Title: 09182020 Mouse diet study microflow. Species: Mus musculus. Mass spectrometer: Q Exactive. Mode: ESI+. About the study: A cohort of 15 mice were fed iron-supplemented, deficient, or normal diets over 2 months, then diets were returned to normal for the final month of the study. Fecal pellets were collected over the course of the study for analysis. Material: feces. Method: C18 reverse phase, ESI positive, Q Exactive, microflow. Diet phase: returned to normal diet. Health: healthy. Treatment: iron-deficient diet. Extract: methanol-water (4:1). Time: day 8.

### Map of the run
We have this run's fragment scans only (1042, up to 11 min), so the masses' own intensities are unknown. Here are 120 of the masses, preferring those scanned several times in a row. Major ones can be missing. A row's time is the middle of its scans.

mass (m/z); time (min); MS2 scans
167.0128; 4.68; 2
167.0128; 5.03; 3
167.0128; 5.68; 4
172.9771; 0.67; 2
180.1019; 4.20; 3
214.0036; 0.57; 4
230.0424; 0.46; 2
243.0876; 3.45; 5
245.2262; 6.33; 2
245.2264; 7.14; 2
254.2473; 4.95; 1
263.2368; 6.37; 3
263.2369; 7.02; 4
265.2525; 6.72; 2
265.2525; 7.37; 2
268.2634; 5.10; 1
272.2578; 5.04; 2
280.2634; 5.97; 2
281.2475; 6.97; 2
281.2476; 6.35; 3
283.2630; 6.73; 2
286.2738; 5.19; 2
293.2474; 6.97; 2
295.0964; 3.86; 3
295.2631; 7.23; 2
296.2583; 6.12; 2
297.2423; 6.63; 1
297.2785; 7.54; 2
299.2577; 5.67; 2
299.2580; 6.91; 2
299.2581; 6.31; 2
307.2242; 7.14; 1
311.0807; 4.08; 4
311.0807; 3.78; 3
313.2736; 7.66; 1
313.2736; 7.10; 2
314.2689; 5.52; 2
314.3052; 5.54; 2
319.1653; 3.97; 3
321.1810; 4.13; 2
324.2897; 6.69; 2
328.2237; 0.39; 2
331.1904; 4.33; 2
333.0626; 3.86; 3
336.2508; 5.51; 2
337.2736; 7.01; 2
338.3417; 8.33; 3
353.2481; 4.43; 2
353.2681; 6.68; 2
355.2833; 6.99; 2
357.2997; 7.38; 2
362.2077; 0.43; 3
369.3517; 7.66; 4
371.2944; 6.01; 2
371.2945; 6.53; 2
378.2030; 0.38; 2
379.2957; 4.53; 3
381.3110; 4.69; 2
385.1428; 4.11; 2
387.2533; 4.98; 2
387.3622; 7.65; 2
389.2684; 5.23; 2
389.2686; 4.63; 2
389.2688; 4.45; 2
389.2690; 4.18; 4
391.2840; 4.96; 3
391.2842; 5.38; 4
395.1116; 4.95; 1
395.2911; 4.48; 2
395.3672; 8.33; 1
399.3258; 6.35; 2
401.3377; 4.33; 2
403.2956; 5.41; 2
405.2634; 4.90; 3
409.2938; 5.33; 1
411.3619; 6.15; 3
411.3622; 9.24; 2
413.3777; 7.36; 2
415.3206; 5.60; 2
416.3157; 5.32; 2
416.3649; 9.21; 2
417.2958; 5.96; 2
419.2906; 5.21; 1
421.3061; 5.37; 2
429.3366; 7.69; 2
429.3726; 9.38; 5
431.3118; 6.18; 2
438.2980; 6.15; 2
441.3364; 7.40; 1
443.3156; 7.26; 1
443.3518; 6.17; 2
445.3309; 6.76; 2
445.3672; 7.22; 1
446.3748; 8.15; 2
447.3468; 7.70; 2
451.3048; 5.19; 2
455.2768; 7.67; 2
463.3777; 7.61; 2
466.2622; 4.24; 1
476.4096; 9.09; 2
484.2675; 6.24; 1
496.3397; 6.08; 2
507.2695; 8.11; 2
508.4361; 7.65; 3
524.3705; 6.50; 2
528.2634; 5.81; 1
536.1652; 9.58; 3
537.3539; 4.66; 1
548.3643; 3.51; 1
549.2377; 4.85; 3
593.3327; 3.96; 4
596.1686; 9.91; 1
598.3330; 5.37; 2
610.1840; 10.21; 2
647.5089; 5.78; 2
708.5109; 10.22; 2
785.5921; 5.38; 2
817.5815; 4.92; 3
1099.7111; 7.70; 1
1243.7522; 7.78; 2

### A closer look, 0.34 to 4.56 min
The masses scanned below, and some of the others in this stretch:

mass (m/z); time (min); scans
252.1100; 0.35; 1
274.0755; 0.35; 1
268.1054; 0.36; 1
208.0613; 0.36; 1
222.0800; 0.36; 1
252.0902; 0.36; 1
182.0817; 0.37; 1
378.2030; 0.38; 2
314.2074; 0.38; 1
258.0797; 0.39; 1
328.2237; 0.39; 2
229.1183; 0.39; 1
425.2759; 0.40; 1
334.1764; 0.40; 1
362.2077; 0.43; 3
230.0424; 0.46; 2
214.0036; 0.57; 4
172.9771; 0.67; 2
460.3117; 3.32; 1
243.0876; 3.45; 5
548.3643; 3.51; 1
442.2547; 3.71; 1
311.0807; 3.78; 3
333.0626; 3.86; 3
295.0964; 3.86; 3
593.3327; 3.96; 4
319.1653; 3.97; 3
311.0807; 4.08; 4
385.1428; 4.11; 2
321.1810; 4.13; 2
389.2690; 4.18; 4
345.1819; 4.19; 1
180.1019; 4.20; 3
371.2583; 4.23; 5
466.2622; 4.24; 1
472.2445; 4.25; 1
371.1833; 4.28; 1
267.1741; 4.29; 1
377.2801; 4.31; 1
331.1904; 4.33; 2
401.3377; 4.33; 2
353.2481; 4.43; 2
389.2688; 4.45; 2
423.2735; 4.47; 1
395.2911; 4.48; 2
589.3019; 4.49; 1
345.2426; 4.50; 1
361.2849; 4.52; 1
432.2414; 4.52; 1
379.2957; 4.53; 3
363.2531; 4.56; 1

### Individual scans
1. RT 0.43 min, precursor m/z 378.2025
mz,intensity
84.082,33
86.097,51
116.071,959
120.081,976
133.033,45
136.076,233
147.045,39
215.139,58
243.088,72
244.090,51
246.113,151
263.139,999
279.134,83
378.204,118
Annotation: Tentative composition C19H28N3O5+. Likely class: Carboxylic acids and derivatives.
Peak formulas, by exact mass: 378.204 precursor | 279.134 C14H19N2O4+ (loss of C5H9NO) | 263.139 C14H19N2O3+ (loss of C5H9NO2) | 246.113 C14H16NO3+ (loss of C5H12N2O2) | 215.139 C10H19N2O3+ (loss of C9H9NO2) | 136.076 C8H10NO+ | 120.081 C8H10N+ | 116.071 C5H10NO2+ | 86.097 C5H12N+

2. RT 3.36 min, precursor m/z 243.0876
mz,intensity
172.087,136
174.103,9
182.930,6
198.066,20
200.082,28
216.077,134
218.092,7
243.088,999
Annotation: Best structure, with high confidence: lumichrome, Cc1cc2nc3[nH]c(=O)[nH]c(=O)c3nc2cc1C (C12H10N4O2, [M+H]+). Likely class: Pteridines and derivatives.
Ranked candidates for C12H10N4O2 [M+H]+: 95% lumichrome, Cc1cc2nc3[nH]c(=O)[nH]c(=O)c3nc2cc1C | 5% other
Peak formulas, by exact mass: 243.088 precursor | 216.077 C11H10N3O2+ (loss of HCN) | 200.082 C11H10N3O+ (loss of HNCO) | 198.066 C11H8N3O+ (loss of CH3NO) | 172.087 C10H10N3+ (loss of C2HNO2)

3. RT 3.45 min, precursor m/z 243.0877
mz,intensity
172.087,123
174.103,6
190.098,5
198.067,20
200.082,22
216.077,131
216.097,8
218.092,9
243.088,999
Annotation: Level 2: lumichrome | C12H10N4O2 | [M+H]+ | Cc1cc2nc3nc(O)nc(O)c3nc2cc1C. (Organoheterocyclic compounds > Pteridines and derivatives).
Peak formulas, by exact mass: 243.088 precursor | 216.077 C11H10N3O2+ (loss of HCN) | 200.082 C11H10N3O+ (loss of HNCO) | 198.067 C11H8N3O+ (loss of CH3NO) | 172.087 C10H10N3+ (loss of C2HNO2)

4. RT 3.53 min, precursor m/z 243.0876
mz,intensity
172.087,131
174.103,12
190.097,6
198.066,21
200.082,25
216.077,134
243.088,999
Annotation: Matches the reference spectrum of lumichrome. Formula C12H10N4O2, ion [M+H]+, structure Oc1nc(O)nc2nc3cc(C)c(C)cc3nc12. No standard was run, so an isomer is possible. Class: Organoheterocyclic compounds / Pteridines and derivatives.
Peak formulas, by exact mass: 243.088 precursor | 216.077 C11H10N3O2+ (loss of HCN) | 200.082 C11H10N3O+ (loss of HNCO) | 198.066 C11H8N3O+ (loss of CH3NO) | 172.087 C10H10N3+ (loss of C2HNO2)

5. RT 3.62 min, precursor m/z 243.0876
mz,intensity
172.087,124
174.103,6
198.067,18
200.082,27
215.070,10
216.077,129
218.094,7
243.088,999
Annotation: Best structure, with high confidence: lumichrome, Cc1cc2nc3[nH]c(=O)[nH]c(=O)c3nc2cc1C (C12H10N4O2, [M+H]+). Likely class: Pteridines and derivatives.
Ranked candidates for C12H10N4O2 [M+H]+: 95% lumichrome, Cc1cc2nc3[nH]c(=O)[nH]c(=O)c3nc2cc1C | 5% other
Peak formulas, by exact mass: 243.088 precursor | 216.077 C11H10N3O2+ (loss of HCN) | 200.082 C11H10N3O+ (loss of HNCO) | 198.067 C11H8N3O+ (loss of CH3NO) | 172.087 C10H10N3+ (loss of C2HNO2)

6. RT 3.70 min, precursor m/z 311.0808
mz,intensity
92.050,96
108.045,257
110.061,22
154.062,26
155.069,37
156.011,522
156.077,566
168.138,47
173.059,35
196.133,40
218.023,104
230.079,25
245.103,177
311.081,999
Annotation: [M+H]+, C12H14N4O4S, COc1cc(NS(=O)(=O)c2ccc(N)cc2)nc(OC)n1, Sulfadimethoxine [level 2] Stereochemistry is not determined. (Benzenoids > Benzene and substituted derivatives).
Peak formulas, by exact mass: 311.081 precursor | 245.103 C12H13N4O2+ (loss of H2O2S) | 218.023 C6H8N3O4S+ (*S(=O)(=O)Nc1cc(OC)nc(OC)n1) | 156.077 C6H10N3O2+ (*Nc1cc(OC)nc(OC)n1) | 156.011 C6H6NO2S+ (*S(=O)(=O)c1ccc(N)cc1) | 154.062 C6H8N3O2+ (*Nc1cc(OC)nc(OC)n1) | 110.061 C6H8NO+ | 108.045 C6H6NO+ | 92.050 C6H6N+ (*c1ccc(N)cc1)

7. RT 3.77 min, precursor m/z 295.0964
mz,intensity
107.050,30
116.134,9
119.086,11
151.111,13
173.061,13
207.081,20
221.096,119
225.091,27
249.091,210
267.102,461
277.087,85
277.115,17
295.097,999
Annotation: Composition C18H15O4+; not identified further.
Peak formulas, by exact mass: 295.097 precursor | 277.087 C18H13O3+ (loss of H2O) | 267.102 C17H15O3+ (loss of CO) | 249.091 C17H13O2+ (loss of CH2O2) | 225.091 C15H13O2+ (loss of C3H2O2) | 221.096 C16H13O+ (loss of C2H2O3) | 207.081 C15H11O+ (loss of C3H4O3) | 107.050 C7H7O+ (loss of C11H8O3)

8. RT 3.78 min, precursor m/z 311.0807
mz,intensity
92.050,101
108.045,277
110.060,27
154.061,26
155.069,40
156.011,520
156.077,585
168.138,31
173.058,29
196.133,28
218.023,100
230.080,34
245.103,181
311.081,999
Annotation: Sulfadimethoxine, C12H14N4O4S, [M+H]+, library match (level 2). SMILES COc1cc(NS(=O)(=O)c2ccc(N)cc2)nc(OC)n1 Stereochemistry is not determined. (Benzenoids / Benzene and substituted derivatives).
Peak formulas, by exact mass: 311.081 precursor | 245.103 C12H13N4O2+ (loss of H2O2S) | 218.023 C6H8N3O4S+ (*S(=O)(=O)Nc1cc(OC)nc(OC)n1) | 156.077 C6H10N3O2+ (*Nc1cc(OC)nc(OC)n1) | 156.011 C6H6NO2S+ (*S(=O)(=O)c1ccc(N)cc1) | 154.061 C6H8N3O2+ (*Nc1cc(OC)nc(OC)n1) | 110.060 C6H8NO+ | 108.045 C6H6NO+ | 92.050 C6H6N+ (*c1ccc(N)cc1)

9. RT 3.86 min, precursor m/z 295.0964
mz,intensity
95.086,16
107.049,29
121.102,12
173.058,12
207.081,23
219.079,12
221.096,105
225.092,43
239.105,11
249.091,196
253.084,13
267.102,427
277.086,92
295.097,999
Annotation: Composition C18H15O4+; not identified further.
Peak formulas, by exact mass: 295.097 precursor | 277.086 C18H13O3+ (loss of H2O) | 267.102 C17H15O3+ (loss of CO) | 249.091 C17H13O2+ (loss of CH2O2) | 225.092 C15H13O2+ (loss of C3H2O2) | 221.096 C16H13O+ (loss of C2H2O3) | 207.081 C15H11O+ (loss of C3H4O3) | 107.049 C7H7O+ (loss of C11H8O3)

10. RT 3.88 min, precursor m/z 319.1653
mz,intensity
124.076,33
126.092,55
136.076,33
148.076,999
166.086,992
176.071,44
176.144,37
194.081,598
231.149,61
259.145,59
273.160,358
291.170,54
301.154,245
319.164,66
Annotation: Ion C17H23N2O4+, likely [M+H]+ of C17H22N2O4; structure open.
Peak formulas, by exact mass: 319.164 precursor | 291.170 C16H23N2O3+ (loss of CO) | 273.160 C16H21N2O2+ (loss of CH2O2) | 259.145 C15H19N2O2+ (loss of C2H4O2) | 231.149 C14H19N2O+ (loss of C3H4O3) | 194.081 C10H12NO3+ (loss of C7H11NO) | 176.071 C10H10NO2+ (loss of C7H13NO2) | 166.086 C9H12NO2+ (loss of C8H11NO2) | 148.076 C9H10NO+ (loss of C8H13NO3) | 126.092 C7H12NO+ (loss of C10H11NO3)

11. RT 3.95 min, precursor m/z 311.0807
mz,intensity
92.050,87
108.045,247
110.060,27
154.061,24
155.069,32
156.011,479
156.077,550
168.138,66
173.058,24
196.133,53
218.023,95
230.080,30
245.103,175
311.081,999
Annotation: Sulfadimethoxine, C12H14N4O4S, [M+H]+, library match (level 2). SMILES n1c(NS(=O)(=O)c2ccc(N)cc2)cc(OC)nc1OC. Belongs to Benzenoids > Benzene and substituted derivatives.
Peak formulas, by exact mass: 311.081 precursor | 245.103 C12H13N4O2+ (loss of H2O2S) | 218.023 C6H8N3O4S+ (*S(=O)(=O)Nc1cc(OC)nc(OC)n1) | 156.077 C6H10N3O2+ (*Nc1cc(OC)nc(OC)n1) | 156.011 C6H6NO2S+ (*S(=O)(=O)c1ccc(N)cc1) | 154.061 C6H8N3O2+ (*Nc1cc(OC)nc(OC)n1) | 110.060 C6H8NO+ | 108.045 C6H6NO+ | 92.050 C6H6N+ (*c1ccc(N)cc1)

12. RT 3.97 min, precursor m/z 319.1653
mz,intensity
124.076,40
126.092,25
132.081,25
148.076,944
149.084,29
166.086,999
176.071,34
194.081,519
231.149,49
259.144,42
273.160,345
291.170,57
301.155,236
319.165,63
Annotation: Ion C17H23N2O4+, likely [M+H]+ of C17H22N2O4; structure open.
Peak formulas, by exact mass: 319.165 precursor | 301.155 C17H21N2O3+ (loss of H2O) | 291.170 C16H23N2O3+ (loss of CO) | 273.160 C16H21N2O2+ (loss of CH2O2) | 259.144 C15H19N2O2+ (loss of C2H4O2) | 231.149 C14H19N2O+ (loss of C3H4O3) | 194.081 C10H12NO3+ (loss of C7H11NO) | 166.086 C9H12NO2+ (loss of C8H11NO2) | 148.076 C9H10NO+ (loss of C8H13NO3) | 124.076 C7H10NO+ (loss of C10H13NO3)

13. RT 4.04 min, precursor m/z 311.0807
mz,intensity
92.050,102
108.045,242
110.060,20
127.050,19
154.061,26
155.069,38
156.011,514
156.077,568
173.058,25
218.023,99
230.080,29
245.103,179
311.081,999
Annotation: Level 2: Sulfadimethoxine | C12H14N4O4S | [M+H]+ | COc1cc(NS(=O)(=O)c2ccc(N)cc2)nc(OC)n1. Compound class: Benzenoids / Benzene and substituted derivatives.
Peak formulas, by exact mass: 311.081 precursor | 245.103 C12H13N4O2+ (loss of H2O2S) | 218.023 C6H8N3O4S+ (*S(=O)(=O)Nc1cc(OC)nc(OC)n1) | 156.077 C6H10N3O2+ (*Nc1cc(OC)nc(OC)n1) | 156.011 C6H6NO2S+ (*S(=O)(=O)c1ccc(N)cc1) | 154.061 C6H8N3O2+ (*Nc1cc(OC)nc(OC)n1) | 127.050 C5H7N2O2+ (loss of C7H8N2O2S) | 110.060 C6H8NO+ | 108.045 C6H6NO+ | 92.050 C6H6N+ (*c1ccc(N)cc1)

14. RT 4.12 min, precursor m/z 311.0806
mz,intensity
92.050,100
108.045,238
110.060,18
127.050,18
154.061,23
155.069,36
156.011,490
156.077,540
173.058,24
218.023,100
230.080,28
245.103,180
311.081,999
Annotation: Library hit: Sulfadimethoxine; C12H14N4O4S; [M+H]+; COc1cc(NS(=O)(=O)c2ccc(N)cc2)nc(OC)n1. Regioisomers cannot be ruled out by MS2. Compound class: Benzenoids / Benzene and substituted derivatives.
Peak formulas, by exact mass: 311.081 precursor | 245.103 C12H13N4O2+ (loss of H2O2S) | 218.023 C6H8N3O4S+ (*S(=O)(=O)Nc1cc(OC)nc(OC)n1) | 156.077 C6H10N3O2+ (*Nc1cc(OC)nc(OC)n1) | 156.011 C6H6NO2S+ (*S(=O)(=O)c1ccc(N)cc1) | 154.061 C6H8N3O2+ (*Nc1cc(OC)nc(OC)n1) | 127.050 C5H7N2O2+ (loss of C7H8N2O2S) | 110.060 C6H8NO+ | 108.045 C6H6NO+ | 92.050 C6H6N+ (*c1ccc(N)cc1)

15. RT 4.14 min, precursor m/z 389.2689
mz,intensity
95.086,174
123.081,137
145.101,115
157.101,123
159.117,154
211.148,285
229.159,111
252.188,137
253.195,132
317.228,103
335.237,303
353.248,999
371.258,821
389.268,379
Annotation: Composition C24H37O4+; not identified further. Likely class: Steroids and steroid derivatives.
Peak formulas, by exact mass: 389.268 precursor | 371.258 C24H35O3+ (loss of H2O) | 353.248 C24H33O2+ (loss of 2 H2O) | 335.237 C24H31O+ (loss of 3 H2O) | 317.228 C24H29+ | 252.188 C19H24+• | 229.159 C16H21O+ (loss of C8H16O3) | 211.148 C16H19+ (loss of C8H18O4) | 159.117 C12H15+ | 157.101 C12H13+ | 145.101 C11H13+ | 123.081 C8H11O+ | 95.086 C7H11+

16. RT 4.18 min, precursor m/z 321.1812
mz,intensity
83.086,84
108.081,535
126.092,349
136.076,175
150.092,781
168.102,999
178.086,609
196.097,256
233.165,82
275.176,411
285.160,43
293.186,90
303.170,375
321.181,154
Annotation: Ion C17H25N2O4+, likely [M+H]+ of C17H24N2O4; structure open.
Peak formulas, by exact mass: 321.181 precursor | 303.170 C17H23N2O3+ (loss of H2O) | 293.186 C16H25N2O3+ (loss of CO) | 285.160 C17H21N2O2+ (loss of 2 H2O) | 275.176 C16H23N2O2+ (loss of CH2O2) | 233.165 C14H21N2O+ (loss of C3H4O3) | 196.097 C10H14NO3+ (loss of C7H11NO) | 178.086 C10H12NO2+ (loss of C7H13NO2) | 168.102 C9H14NO2+ (loss of C8H11NO2) | 150.092 C9H12NO+ (loss of C8H13NO3) | 136.076 C8H10NO+ (loss of C9H15NO3) | 126.092 C7H12NO+ (loss of C10H13NO3) | 108.081 C7H10N+ | 83.086 C6H11+

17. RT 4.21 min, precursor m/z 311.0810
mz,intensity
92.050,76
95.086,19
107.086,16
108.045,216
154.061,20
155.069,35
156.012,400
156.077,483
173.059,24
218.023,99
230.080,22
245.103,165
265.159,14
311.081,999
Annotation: Putatively Sulfadimethoxine (C12H14N4O4S, [M+H]+): COc1cc(NS(=O)(=O)c2ccc(N)cc2)nc(OC)n1 Regioisomers cannot be ruled out by MS2. Compound class: Benzenoids > Benzene and substituted derivatives.
Peak formulas, by exact mass: 311.081 precursor | 245.103 C12H13N4O2+ (loss of H2O2S) | 218.023 C6H8N3O4S+ (*S(=O)(=O)Nc1cc(OC)nc(OC)n1) | 156.077 C6H10N3O2+ (*Nc1cc(OC)nc(OC)n1) | 156.012 C6H6NO2S+ (*S(=O)(=O)c1ccc(N)cc1) | 154.061 C6H8N3O2+ (*Nc1cc(OC)nc(OC)n1) | 108.045 C6H6NO+ | 92.050 C6H6N+ (*c1ccc(N)cc1)

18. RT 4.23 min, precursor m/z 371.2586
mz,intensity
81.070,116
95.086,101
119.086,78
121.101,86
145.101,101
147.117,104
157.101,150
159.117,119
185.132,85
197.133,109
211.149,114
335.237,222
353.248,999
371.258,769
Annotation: Composition C24H35O3+; not identified further. Likely class: Steroids and steroid derivatives.
Peak formulas, by exact mass: 371.258 precursor | 353.248 C24H33O2+ (loss of H2O) | 335.237 C24H31O+ (loss of 2 H2O) | 211.149 C16H19+ (loss of C8H16O3) | 197.133 C15H17+ (loss of C9H18O3) | 185.132 C14H17+ (loss of C10H18O3) | 159.117 C12H15+ | 157.101 C12H13+ | 147.117 C11H15+ | 145.101 C11H13+ | 119.086 C9H11+ | 95.086 C7H11+ | 81.070 C6H9+

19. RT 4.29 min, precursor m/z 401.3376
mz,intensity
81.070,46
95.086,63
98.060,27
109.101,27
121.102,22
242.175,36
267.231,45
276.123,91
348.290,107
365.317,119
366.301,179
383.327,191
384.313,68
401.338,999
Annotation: Ion C22H45N2O4+, likely [M+H]+ of C22H44N2O4; structure open.
Peak formulas, by exact mass: 401.338 precursor | 383.327 C22H43N2O3+ (loss of H2O) | 366.301 C22H40NO3+ (loss of H2O + NH3) | 365.317 C22H41N2O2+ (loss of 2 H2O) | 348.290 C22H38NO2+ (loss of 2 H2O + NH3) | 242.175 C13H24NO3+ (loss of C9H21NO) | 109.101 C8H13+ | 98.060 C5H8NO+ | 95.086 C7H11+ | 81.070 C6H9+

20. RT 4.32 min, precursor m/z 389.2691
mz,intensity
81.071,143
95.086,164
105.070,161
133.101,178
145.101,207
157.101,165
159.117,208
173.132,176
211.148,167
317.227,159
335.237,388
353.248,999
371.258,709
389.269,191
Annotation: Composition C24H37O4+; not identified further. Likely class: Steroids and steroid derivatives.
Peak formulas, by exact mass: 389.269 precursor | 371.258 C24H35O3+ (loss of H2O) | 353.248 C24H33O2+ (loss of 2 H2O) | 335.237 C24H31O+ (loss of 3 H2O) | 317.227 C24H29+ | 211.148 C16H19+ (loss of C8H18O4) | 173.132 C13H17+ | 159.117 C12H15+ | 157.101 C12H13+ | 145.101 C11H13+ | 133.101 C10H13+ | 105.070 C8H9+ | 95.086 C7H11+ | 81.071 C6H9+

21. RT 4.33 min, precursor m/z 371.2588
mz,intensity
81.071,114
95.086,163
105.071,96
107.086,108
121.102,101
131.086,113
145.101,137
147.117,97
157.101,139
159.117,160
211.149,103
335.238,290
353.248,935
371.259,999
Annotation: Composition C24H35O3+; not identified further. Likely class: Steroids and steroid derivatives.
Peak formulas, by exact mass: 371.259 precursor | 353.248 C24H33O2+ (loss of H2O) | 335.238 C24H31O+ (loss of 2 H2O) | 211.149 C16H19+ (loss of C8H16O3) | 159.117 C12H15+ | 157.101 C12H13+ | 147.117 C11H15+ | 145.101 C11H13+ | 131.086 C10H11+ | 107.086 C8H11+ | 105.071 C8H9+ | 95.086 C7H11+ | 81.071 C6H9+

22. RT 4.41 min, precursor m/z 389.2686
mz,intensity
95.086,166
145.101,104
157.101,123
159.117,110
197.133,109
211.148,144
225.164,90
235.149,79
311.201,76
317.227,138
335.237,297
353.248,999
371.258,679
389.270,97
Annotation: Composition C24H37O4+; not identified further. Likely class: Steroids and steroid derivatives.
Peak formulas, by exact mass: 389.270 precursor | 371.258 C24H35O3+ (loss of H2O) | 353.248 C24H33O2+ (loss of 2 H2O) | 335.237 C24H31O+ (loss of 3 H2O) | 317.227 C24H29+ | 311.201 C21H27O2+ | 225.164 C17H21+ (loss of C7H16O4) | 211.148 C16H19+ (loss of C8H18O4) | 197.133 C15H17+ (loss of C9H20O4) | 159.117 C12H15+ | 157.101 C12H13+ | 145.101 C11H13+ | 95.086 C7H11+

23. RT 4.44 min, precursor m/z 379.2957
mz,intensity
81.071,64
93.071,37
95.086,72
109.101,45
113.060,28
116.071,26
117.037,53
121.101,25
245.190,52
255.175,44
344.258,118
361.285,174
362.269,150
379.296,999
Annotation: Composition C22H39N2O3+; not identified further.
Peak formulas, by exact mass: 379.296 precursor | 362.269 C22H36NO3+ (loss of NH3) | 361.285 C22H37N2O2+ (loss of H2O) | 344.258 C22H34NO2+ (loss of H2O + NH3) | 245.190 C17H25O+ (loss of C5H14N2O2) | 116.071 C5H10NO2+ | 113.060 C6H9O2+ | 109.101 C8H13+ | 95.086 C7H11+ | 93.071 C7H9+ | 81.071 C6H9+

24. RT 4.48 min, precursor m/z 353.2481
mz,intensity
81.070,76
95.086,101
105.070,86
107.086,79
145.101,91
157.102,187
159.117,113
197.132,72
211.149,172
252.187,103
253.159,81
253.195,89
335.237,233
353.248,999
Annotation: Composition C24H33O2+; not identified further. Likely class: Steroids and steroid derivatives. May be an in-source fragment.
Peak formulas, by exact mass: 353.248 precursor | 335.237 C24H31O+ (loss of H2O) | 253.195 C19H25+ (loss of C5H8O2) | 253.159 C18H21O+ (loss of C6H12O) | 252.187 C19H24+• | 211.149 C16H19+ (loss of C8H14O2) | 197.132 C15H17+ (loss of C9H16O2) | 159.117 C12H15+ (loss of C12H18O2) | 157.102 C12H13+ (loss of C12H20O2) | 145.101 C11H13+ | 107.086 C8H11+ | 105.070 C8H9+ | 95.086 C7H11+ | 81.070 C6H9+

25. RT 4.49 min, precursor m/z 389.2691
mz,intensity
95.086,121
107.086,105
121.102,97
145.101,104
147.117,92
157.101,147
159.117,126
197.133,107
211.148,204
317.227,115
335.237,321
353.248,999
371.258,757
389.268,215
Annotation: Composition C24H37O4+; not identified further. Likely class: Steroids and steroid derivatives.
Peak formulas, by exact mass: 389.268 precursor | 371.258 C24H35O3+ (loss of H2O) | 353.248 C24H33O2+ (loss of 2 H2O) | 335.237 C24H31O+ (loss of 3 H2O) | 317.227 C24H29+ | 211.148 C16H19+ (loss of C8H18O4) | 197.133 C15H17+ (loss of C9H20O4) | 159.117 C12H15+ | 157.101 C12H13+ | 147.117 C11H15+ | 145.101 C11H13+ | 107.086 C8H11+ | 95.086 C7H11+

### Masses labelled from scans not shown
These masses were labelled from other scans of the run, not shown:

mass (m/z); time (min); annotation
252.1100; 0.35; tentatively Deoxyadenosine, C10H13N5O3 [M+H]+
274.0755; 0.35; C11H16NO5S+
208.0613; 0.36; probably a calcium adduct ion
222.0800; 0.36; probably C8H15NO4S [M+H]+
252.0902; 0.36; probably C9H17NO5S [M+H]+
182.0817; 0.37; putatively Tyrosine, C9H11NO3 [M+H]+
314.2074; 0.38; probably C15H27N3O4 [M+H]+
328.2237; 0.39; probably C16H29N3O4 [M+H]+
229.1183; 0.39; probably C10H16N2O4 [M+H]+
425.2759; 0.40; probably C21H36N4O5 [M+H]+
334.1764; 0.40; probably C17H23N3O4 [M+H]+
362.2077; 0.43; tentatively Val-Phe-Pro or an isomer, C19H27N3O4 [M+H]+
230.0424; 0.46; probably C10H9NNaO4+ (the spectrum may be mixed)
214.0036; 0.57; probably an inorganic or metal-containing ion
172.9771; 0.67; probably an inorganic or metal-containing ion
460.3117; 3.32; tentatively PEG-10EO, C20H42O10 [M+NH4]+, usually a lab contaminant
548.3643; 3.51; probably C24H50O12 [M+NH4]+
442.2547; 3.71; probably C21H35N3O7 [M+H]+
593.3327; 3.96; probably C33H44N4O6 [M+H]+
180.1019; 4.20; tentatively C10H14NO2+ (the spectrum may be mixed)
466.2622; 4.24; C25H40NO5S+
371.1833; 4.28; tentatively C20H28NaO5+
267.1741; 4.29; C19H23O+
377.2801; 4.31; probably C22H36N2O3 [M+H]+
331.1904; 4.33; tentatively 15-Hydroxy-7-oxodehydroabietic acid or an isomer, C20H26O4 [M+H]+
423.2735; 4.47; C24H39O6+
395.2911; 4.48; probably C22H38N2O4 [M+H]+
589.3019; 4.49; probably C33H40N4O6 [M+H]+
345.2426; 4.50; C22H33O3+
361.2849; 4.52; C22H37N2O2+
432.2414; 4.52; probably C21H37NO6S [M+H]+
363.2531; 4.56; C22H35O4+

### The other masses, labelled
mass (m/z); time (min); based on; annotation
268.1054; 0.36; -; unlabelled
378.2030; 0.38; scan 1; tentatively C19H28N3O5+
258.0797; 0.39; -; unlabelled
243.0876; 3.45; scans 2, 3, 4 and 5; lumichrome, C12H10N4O2 [M+H]+
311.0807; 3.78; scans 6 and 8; putatively Sulfadimethoxine, C12H14N4O4S [M+H]+, often an added standard
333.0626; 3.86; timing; probably [M+Na]+ of the molecule that gives 311.0807 (putatively Sulfadimethoxine), often an added standard
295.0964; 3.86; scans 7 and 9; C18H15O4+
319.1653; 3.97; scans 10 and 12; probably C17H22N2O4 [M+H]+
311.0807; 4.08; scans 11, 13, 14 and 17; putatively Sulfadimethoxine, C12H14N4O4S [M+H]+, often an added standard
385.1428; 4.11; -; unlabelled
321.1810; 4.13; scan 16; probably C17H24N2O4 [M+H]+
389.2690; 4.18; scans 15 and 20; C24H37O4+
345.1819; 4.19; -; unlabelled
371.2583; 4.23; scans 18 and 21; C24H35O3+
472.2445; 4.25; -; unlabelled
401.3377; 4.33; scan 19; probably C22H44N2O4 [M+H]+
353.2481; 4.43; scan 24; C24H33O2+
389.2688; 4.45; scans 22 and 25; C24H37O4+
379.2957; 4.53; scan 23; C22H39N2O3+

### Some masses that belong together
- At 3.78 min, 2 masses probably come from one molecule, putatively Sulfadimethoxine (C12H14N4O4S), often an added standard: 311.0807 [M+H]+ and 333.0626 [M+Na]+.